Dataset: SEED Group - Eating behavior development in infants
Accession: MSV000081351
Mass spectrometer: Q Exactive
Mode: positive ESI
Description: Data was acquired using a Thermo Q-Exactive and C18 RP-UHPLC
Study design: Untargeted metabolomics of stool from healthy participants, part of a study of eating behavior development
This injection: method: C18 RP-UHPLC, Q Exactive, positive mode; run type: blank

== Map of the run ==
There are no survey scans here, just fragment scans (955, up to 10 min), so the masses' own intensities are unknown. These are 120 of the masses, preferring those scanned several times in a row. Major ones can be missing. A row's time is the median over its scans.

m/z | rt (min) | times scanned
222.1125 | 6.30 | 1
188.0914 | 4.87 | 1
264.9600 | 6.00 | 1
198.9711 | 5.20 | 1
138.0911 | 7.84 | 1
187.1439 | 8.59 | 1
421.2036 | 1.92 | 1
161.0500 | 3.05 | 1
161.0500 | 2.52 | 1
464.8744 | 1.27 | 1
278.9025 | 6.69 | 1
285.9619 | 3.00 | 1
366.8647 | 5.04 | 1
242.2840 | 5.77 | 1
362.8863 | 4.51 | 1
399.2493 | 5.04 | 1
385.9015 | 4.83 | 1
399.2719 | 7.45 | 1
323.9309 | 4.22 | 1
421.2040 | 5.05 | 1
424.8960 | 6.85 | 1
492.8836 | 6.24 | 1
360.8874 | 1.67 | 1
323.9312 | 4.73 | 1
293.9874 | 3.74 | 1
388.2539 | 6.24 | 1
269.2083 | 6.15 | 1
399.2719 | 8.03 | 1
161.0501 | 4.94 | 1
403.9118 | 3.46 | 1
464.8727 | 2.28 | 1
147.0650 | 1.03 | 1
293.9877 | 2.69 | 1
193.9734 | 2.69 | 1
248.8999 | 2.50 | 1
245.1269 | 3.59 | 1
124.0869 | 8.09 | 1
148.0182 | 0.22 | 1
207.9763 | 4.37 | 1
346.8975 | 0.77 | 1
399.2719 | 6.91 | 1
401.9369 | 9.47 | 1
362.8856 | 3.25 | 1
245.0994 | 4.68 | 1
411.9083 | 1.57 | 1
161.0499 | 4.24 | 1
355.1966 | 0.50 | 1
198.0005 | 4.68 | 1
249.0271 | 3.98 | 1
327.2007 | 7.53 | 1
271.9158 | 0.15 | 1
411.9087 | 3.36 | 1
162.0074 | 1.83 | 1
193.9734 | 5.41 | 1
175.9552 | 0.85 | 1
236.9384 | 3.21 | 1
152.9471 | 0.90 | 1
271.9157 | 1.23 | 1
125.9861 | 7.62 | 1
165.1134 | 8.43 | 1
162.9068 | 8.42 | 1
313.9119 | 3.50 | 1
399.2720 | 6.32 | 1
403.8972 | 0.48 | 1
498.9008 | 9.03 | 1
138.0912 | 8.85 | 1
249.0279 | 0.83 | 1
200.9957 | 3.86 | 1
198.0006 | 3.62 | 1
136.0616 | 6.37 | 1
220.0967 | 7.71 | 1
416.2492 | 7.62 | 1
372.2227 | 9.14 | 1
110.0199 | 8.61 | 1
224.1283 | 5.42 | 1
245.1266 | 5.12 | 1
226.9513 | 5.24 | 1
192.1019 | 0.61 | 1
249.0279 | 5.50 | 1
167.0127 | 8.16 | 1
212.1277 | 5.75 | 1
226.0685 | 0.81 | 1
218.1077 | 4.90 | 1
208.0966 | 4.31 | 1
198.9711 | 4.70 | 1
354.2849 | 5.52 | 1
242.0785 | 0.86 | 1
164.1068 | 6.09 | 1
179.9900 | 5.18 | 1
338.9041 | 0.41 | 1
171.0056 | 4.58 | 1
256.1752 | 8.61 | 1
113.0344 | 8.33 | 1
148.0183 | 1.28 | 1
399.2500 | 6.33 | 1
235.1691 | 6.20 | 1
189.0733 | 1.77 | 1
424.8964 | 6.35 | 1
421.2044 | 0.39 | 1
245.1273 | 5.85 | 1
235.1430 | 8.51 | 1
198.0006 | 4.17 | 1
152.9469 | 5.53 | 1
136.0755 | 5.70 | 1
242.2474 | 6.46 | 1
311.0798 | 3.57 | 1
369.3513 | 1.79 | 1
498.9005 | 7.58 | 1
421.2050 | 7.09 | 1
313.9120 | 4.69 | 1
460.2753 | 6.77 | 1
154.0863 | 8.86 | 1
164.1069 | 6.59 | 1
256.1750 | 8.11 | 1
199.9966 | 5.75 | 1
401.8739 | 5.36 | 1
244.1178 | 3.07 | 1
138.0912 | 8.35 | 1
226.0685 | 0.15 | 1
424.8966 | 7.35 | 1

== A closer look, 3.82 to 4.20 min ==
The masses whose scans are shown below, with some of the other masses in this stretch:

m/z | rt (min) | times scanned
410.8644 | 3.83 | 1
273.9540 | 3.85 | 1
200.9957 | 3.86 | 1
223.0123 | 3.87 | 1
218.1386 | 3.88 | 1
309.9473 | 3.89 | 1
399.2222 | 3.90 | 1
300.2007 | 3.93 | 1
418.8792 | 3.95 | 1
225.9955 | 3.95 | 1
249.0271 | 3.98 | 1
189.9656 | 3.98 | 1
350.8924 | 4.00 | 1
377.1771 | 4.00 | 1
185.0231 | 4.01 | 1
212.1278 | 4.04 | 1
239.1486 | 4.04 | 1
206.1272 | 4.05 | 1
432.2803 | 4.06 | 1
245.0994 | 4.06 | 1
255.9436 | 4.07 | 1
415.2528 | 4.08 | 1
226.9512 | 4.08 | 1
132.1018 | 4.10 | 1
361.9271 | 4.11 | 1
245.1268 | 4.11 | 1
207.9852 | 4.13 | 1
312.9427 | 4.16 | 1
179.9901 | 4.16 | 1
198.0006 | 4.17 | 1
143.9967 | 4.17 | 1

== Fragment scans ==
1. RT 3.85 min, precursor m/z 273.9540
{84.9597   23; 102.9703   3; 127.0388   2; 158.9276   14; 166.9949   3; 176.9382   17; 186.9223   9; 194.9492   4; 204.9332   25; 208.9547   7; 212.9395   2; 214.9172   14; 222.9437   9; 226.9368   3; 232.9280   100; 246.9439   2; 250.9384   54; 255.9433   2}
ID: Likely inorganic or metal-containing ion.

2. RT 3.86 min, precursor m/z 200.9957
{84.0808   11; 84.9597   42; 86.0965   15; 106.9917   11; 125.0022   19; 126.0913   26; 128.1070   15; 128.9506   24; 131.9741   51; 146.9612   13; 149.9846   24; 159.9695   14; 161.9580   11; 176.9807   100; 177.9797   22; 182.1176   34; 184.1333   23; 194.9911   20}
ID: Likely inorganic or metal-containing ion. A better scan would help confirm this.

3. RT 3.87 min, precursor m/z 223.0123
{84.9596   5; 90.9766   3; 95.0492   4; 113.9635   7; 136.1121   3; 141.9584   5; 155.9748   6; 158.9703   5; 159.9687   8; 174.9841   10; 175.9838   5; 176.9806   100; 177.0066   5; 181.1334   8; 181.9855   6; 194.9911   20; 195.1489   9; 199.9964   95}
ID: Likely inorganic or metal-containing ion.

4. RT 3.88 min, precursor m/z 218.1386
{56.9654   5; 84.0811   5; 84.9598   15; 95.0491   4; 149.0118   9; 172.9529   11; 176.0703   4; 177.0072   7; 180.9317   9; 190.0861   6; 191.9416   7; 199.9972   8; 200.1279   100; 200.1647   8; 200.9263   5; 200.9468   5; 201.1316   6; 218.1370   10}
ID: Ion formula probably C10H20NO4+.
Fragment ions:
m/z 218.1370 C10H20NO4+ precursor
m/z 200.1279 C10H18NO3+
m/z 95.0491 C6H7O+
m/z 84.0811 C5H10N+

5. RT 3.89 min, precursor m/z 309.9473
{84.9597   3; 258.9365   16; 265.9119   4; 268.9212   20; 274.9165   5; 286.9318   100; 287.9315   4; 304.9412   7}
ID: Likely inorganic or metal-containing ion.

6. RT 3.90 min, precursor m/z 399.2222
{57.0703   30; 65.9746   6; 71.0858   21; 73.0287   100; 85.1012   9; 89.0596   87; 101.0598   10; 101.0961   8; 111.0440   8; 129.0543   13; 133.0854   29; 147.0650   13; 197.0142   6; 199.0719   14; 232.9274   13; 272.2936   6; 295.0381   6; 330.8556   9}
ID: Ion formula probably C17H35O10+.
Fragment ions:
m/z 147.0650 C6H11O4+
m/z 133.0854 C6H13O3+
m/z 129.0543 C6H9O3+
m/z 111.0440 C6H7O2+
m/z 101.0961 C6H13O+
m/z 101.0598 C5H9O2+
m/z 89.0596 C4H9O2+
m/z 85.1012 C6H13+
m/z 73.0287 C3H5O2+
m/z 71.0858 C5H11+
m/z 57.0703 C4H9+
Chance of each structure for C17H34O10 [M+H]+:
O=C(O)CCOCCOCCOCCOCCOCCOCCOCCO: 0.36
something else: 0.64

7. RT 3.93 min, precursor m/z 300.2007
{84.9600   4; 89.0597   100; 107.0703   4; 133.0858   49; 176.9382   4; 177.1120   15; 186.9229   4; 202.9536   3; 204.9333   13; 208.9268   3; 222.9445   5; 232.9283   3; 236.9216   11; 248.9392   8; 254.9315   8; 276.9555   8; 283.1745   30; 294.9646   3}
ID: Likely Hexaethylene glycol, OCCOCCOCCOCCOCCOCCO (C12H26O7, [M+NH4]+). A better scan would help confirm this.
Fragment ions:
m/z 283.1745 C12H27O7+
m/z 133.0858 C6H13O3+ (*CCOCCOCCO)
m/z 89.0597 C4H9O2+ (*CCOCCO)
Chance of each structure for C12H26O7 [M+NH4]+:
Hexaethylene glycol, OCCOCCOCCOCCOCCOCCO: 0.77
something else: 0.23

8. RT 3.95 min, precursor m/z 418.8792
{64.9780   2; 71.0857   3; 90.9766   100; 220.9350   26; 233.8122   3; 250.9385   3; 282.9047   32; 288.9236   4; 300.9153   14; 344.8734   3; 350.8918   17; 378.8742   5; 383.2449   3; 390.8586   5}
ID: Likely inorganic or metal-containing ion.

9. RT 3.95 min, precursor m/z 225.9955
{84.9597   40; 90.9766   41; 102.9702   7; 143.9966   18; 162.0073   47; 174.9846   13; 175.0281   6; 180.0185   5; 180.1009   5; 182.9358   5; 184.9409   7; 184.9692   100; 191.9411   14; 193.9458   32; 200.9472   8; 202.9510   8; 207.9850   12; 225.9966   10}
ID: Likely inorganic or metal-containing ion.

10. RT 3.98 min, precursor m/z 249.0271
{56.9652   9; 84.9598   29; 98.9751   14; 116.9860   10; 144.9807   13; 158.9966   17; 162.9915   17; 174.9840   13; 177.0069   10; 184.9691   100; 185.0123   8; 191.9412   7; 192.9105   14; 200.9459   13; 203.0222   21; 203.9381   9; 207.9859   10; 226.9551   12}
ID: Likely inorganic or metal-containing ion.

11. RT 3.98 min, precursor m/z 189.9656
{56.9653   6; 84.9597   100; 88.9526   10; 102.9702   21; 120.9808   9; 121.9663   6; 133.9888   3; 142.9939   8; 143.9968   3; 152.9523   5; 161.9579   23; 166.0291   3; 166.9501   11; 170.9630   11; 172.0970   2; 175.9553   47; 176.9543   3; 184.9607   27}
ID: Likely inorganic or metal-containing ion.

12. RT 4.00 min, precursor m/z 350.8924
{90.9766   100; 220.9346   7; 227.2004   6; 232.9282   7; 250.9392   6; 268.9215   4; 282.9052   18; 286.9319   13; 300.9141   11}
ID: Likely inorganic or metal-containing ion.

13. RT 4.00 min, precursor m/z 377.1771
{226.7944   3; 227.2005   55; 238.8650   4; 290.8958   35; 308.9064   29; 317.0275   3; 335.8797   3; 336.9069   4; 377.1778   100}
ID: Ion formula probably C15H30NaO9+. This ion alone may not settle the call.

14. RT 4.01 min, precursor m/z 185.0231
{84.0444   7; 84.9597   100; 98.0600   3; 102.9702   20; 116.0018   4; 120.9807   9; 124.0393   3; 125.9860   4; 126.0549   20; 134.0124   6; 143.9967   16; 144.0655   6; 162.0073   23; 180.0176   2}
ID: Probably not a sample metabolite as such: calcium adduct ion, CaC5H9N2O3+.

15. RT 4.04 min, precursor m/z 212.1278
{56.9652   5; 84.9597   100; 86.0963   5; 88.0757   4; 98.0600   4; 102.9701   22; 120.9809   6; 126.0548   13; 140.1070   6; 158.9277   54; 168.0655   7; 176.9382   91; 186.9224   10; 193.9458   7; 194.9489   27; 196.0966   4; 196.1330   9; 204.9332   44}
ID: Ion formula probably C11H18NO3+. A better scan would help confirm this. Much of the strong signal is not assigned to this ion.

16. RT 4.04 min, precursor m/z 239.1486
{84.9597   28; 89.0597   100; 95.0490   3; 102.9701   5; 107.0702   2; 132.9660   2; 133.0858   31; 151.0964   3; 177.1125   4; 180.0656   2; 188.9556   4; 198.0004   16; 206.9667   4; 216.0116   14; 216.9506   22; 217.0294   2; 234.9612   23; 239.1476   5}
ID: Likely pentaethylene glycol, OCCOCCOCCOCCOCCO (C10H22O6, [M+H]+). Likely class: Organooxygen compounds.
Fragment ions:
m/z 239.1476 C10H23O6+ precursor
m/z 133.0858 C6H13O3+ (*CCOCCOCCO)
m/z 89.0597 C4H9O2+ (*CCOCCO)
Chance of each structure for C10H22O6 [M+H]+:
pentaethylene glycol, OCCOCCOCCOCCOCCO: 0.87
something else: 0.13

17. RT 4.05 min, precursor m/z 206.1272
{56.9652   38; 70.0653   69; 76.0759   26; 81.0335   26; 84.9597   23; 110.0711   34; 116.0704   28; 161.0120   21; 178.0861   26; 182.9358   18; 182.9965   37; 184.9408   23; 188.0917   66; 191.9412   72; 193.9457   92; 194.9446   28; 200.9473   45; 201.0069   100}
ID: Fragments with one fitting formula: 110.0711 C5H8N3+, 81.0335 C5H5O+, 76.0759 C3H10NO+, 70.0653 C4H8N+. Often a marker: 110.0711 (histidine immonium), 70.0653 (proline immonium); isomers are possible.

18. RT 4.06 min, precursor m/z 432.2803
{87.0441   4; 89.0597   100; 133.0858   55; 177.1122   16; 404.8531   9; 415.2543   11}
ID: Likely Nonaethylene glycol, OCCOCCOCCOCCOCCOCCOCCOCCOCCO (C18H38O10, [M+NH4]+).
Fragment ions:
m/z 415.2543 C18H39O10+
m/z 177.1122 C8H17O4+ (*CCOCCOCCOCCO)
m/z 133.0858 C6H13O3+ (*CCOCCOCCO)
m/z 89.0597 C4H9O2+ (*CCOCCO)
m/z 87.0441 C4H7O2+
Chance of each structure for C18H38O10 [M+NH4]+:
Nonaethylene glycol, OCCOCCOCCOCCOCCOCCOCCOCCOCCO: 0.87
something else: 0.13

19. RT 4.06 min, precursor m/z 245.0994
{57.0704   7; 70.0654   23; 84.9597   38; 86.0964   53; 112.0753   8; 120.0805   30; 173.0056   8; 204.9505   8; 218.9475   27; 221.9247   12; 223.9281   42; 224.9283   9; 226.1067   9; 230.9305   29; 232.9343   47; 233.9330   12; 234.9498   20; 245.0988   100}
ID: Fragments with one fitting formula: 120.0805 C8H10N+, 86.0964 C5H12N+, 70.0654 C4H8N+, 57.0704 C4H9+. Often a marker: 120.0805 (phenylalanine immonium), 86.0964 (leucine or isoleucine immonium), 70.0654 (proline immonium); isomers are possible.

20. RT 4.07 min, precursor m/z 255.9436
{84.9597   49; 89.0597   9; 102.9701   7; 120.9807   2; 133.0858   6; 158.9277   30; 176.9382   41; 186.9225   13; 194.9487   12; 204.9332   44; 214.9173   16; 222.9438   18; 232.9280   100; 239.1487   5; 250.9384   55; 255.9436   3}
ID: Likely inorganic or metal-containing ion.

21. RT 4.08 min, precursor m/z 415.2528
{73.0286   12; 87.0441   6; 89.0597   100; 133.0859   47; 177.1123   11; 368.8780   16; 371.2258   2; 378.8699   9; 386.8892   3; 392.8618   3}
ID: [M+H]+ of C18H38O10; best candidate, uncertain: Nonaethylene glycol, OCCOCCOCCOCCOCCOCCOCCOCCOCCO.
Fragment ions:
m/z 177.1123 C8H17O4+
m/z 133.0859 C6H13O3+
m/z 89.0597 C4H9O2+
m/z 87.0441 C4H7O2+
m/z 73.0286 C3H5O2+
Chance of each structure for C18H38O10 [M+H]+:
Nonaethylene glycol, OCCOCCOCCOCCOCCOCCOCCOCCOCCO: 0.60
something else: 0.40

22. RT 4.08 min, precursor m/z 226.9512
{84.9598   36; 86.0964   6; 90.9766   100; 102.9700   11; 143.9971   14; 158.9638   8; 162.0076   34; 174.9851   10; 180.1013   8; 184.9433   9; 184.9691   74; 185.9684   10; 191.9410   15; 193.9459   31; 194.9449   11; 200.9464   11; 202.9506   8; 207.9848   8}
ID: Likely salt cluster ion.

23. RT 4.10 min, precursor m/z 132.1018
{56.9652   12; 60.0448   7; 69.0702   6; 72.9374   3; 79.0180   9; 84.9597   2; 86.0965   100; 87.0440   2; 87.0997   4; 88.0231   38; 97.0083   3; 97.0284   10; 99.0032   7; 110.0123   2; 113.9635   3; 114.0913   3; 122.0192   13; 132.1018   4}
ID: Tentatively Leucine, CC(C)CC(N)C(=O)O or a related isomer (C6H13NO2, [M+H]+).
Fragment ions:
m/z 132.1018 C6H14NO2+ precursor
m/z 86.0965 C5H12N+
m/z 69.0702 C5H9+
m/z 60.0448 C2H6NO+

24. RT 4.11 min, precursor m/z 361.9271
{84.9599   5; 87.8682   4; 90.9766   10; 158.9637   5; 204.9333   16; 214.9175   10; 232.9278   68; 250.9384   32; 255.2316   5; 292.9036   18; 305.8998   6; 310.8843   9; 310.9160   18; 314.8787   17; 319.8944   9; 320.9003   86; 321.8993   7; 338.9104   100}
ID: Likely inorganic or metal-containing ion.

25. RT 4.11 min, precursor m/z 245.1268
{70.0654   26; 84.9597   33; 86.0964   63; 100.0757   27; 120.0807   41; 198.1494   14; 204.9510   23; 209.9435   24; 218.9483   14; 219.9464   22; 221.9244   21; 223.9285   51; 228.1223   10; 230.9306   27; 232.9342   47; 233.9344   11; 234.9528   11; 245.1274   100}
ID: Fragments with one fitting formula: 120.0807 C8H10N+, 100.0757 C5H10NO+, 86.0964 C5H12N+, 70.0654 C4H8N+. Often a marker: 120.0807 (phenylalanine immonium), 86.0964 (leucine or isoleucine immonium), 70.0654 (proline immonium); isomers are possible.

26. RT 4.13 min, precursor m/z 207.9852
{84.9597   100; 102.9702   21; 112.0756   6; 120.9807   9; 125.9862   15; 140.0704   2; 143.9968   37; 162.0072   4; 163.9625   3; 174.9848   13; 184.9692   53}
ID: Likely inorganic or metal-containing ion.

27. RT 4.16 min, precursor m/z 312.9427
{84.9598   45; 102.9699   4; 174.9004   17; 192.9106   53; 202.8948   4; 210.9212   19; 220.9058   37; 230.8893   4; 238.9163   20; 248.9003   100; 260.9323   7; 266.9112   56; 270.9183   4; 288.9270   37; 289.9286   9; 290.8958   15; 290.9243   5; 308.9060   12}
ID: Likely inorganic or metal-containing ion.

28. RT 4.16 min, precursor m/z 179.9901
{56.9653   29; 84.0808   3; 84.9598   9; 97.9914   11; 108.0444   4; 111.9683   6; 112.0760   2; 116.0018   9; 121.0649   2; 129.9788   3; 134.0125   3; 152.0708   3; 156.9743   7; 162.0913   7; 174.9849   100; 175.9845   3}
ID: Probably not a sample metabolite as such: calcium adduct ion, CaC5H6N3S+.

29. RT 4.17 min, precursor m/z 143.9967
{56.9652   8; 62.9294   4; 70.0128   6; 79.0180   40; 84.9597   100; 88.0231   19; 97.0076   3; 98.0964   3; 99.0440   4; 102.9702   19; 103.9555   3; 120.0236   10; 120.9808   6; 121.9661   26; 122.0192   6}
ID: Likely inorganic or metal-containing ion. A better scan would help confirm this.

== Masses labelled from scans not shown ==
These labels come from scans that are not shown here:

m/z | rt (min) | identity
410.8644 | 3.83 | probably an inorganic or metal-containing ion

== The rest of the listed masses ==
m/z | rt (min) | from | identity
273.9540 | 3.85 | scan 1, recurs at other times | probably an inorganic or metal-containing ion (perhaps background, or a peak's tail)
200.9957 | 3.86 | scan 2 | probably an inorganic or metal-containing ion
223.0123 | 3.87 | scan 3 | probably an inorganic or metal-containing ion
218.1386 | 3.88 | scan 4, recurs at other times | tentatively C10H20NO4+ (perhaps background, or a peak's tail)
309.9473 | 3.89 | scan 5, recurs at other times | probably an inorganic or metal-containing ion (perhaps background, or a peak's tail)
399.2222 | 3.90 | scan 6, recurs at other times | tentatively C17H35O10+ (perhaps background, or a peak's tail)
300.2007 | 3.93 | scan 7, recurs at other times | likely Hexaethylene glycol, C12H26O7 [M+NH4]+, usually a lab contaminant (perhaps background, or a peak's tail)
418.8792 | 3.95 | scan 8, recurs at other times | probably an inorganic or metal-containing ion (perhaps background, or a peak's tail)
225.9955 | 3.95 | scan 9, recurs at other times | probably an inorganic or metal-containing ion (perhaps background, or a peak's tail)
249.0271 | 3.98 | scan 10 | probably an inorganic or metal-containing ion
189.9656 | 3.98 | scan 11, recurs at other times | probably an inorganic or metal-containing ion (perhaps background, or a peak's tail)
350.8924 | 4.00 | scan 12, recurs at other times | probably an inorganic or metal-containing ion (perhaps background, or a peak's tail)
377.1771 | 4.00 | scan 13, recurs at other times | tentatively C15H30NaO9+ (perhaps background, or a peak's tail)
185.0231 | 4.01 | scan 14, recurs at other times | probably a calcium adduct ion (perhaps background, or a peak's tail)
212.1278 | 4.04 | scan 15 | tentatively C11H18NO3+ (the spectrum may be mixed)
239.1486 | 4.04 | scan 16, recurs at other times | likely pentaethylene glycol, C10H22O6 [M+H]+, usually a lab contaminant (perhaps background, or a peak's tail)
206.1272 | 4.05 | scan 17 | unlabelled
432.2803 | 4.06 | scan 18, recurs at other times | likely Nonaethylene glycol, C18H38O10 [M+NH4]+, usually a lab contaminant (perhaps background, or a peak's tail)
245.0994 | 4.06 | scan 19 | unlabelled
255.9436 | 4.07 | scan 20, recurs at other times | probably an inorganic or metal-containing ion (perhaps background, or a peak's tail)
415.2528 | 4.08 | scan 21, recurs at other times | tentatively Nonaethylene glycol, C18H38O10 [M+H]+, usually a lab contaminant (perhaps background, or a peak's tail)
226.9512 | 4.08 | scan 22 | probably a salt cluster ion
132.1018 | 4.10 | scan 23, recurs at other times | tentatively Leucine or an isomer, C6H13NO2 [M+H]+ (perhaps background, or a peak's tail)
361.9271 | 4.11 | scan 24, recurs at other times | probably an inorganic or metal-containing ion (perhaps background, or a peak's tail)
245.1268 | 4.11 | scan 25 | unlabelled
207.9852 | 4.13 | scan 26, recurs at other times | probably an inorganic or metal-containing ion (perhaps background, or a peak's tail)
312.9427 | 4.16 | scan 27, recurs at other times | probably an inorganic or metal-containing ion (perhaps background, or a peak's tail)
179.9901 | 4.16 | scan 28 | probably a calcium adduct ion
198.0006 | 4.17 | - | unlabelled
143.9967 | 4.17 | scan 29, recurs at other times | probably an inorganic or metal-containing ion (perhaps background, or a peak's tail)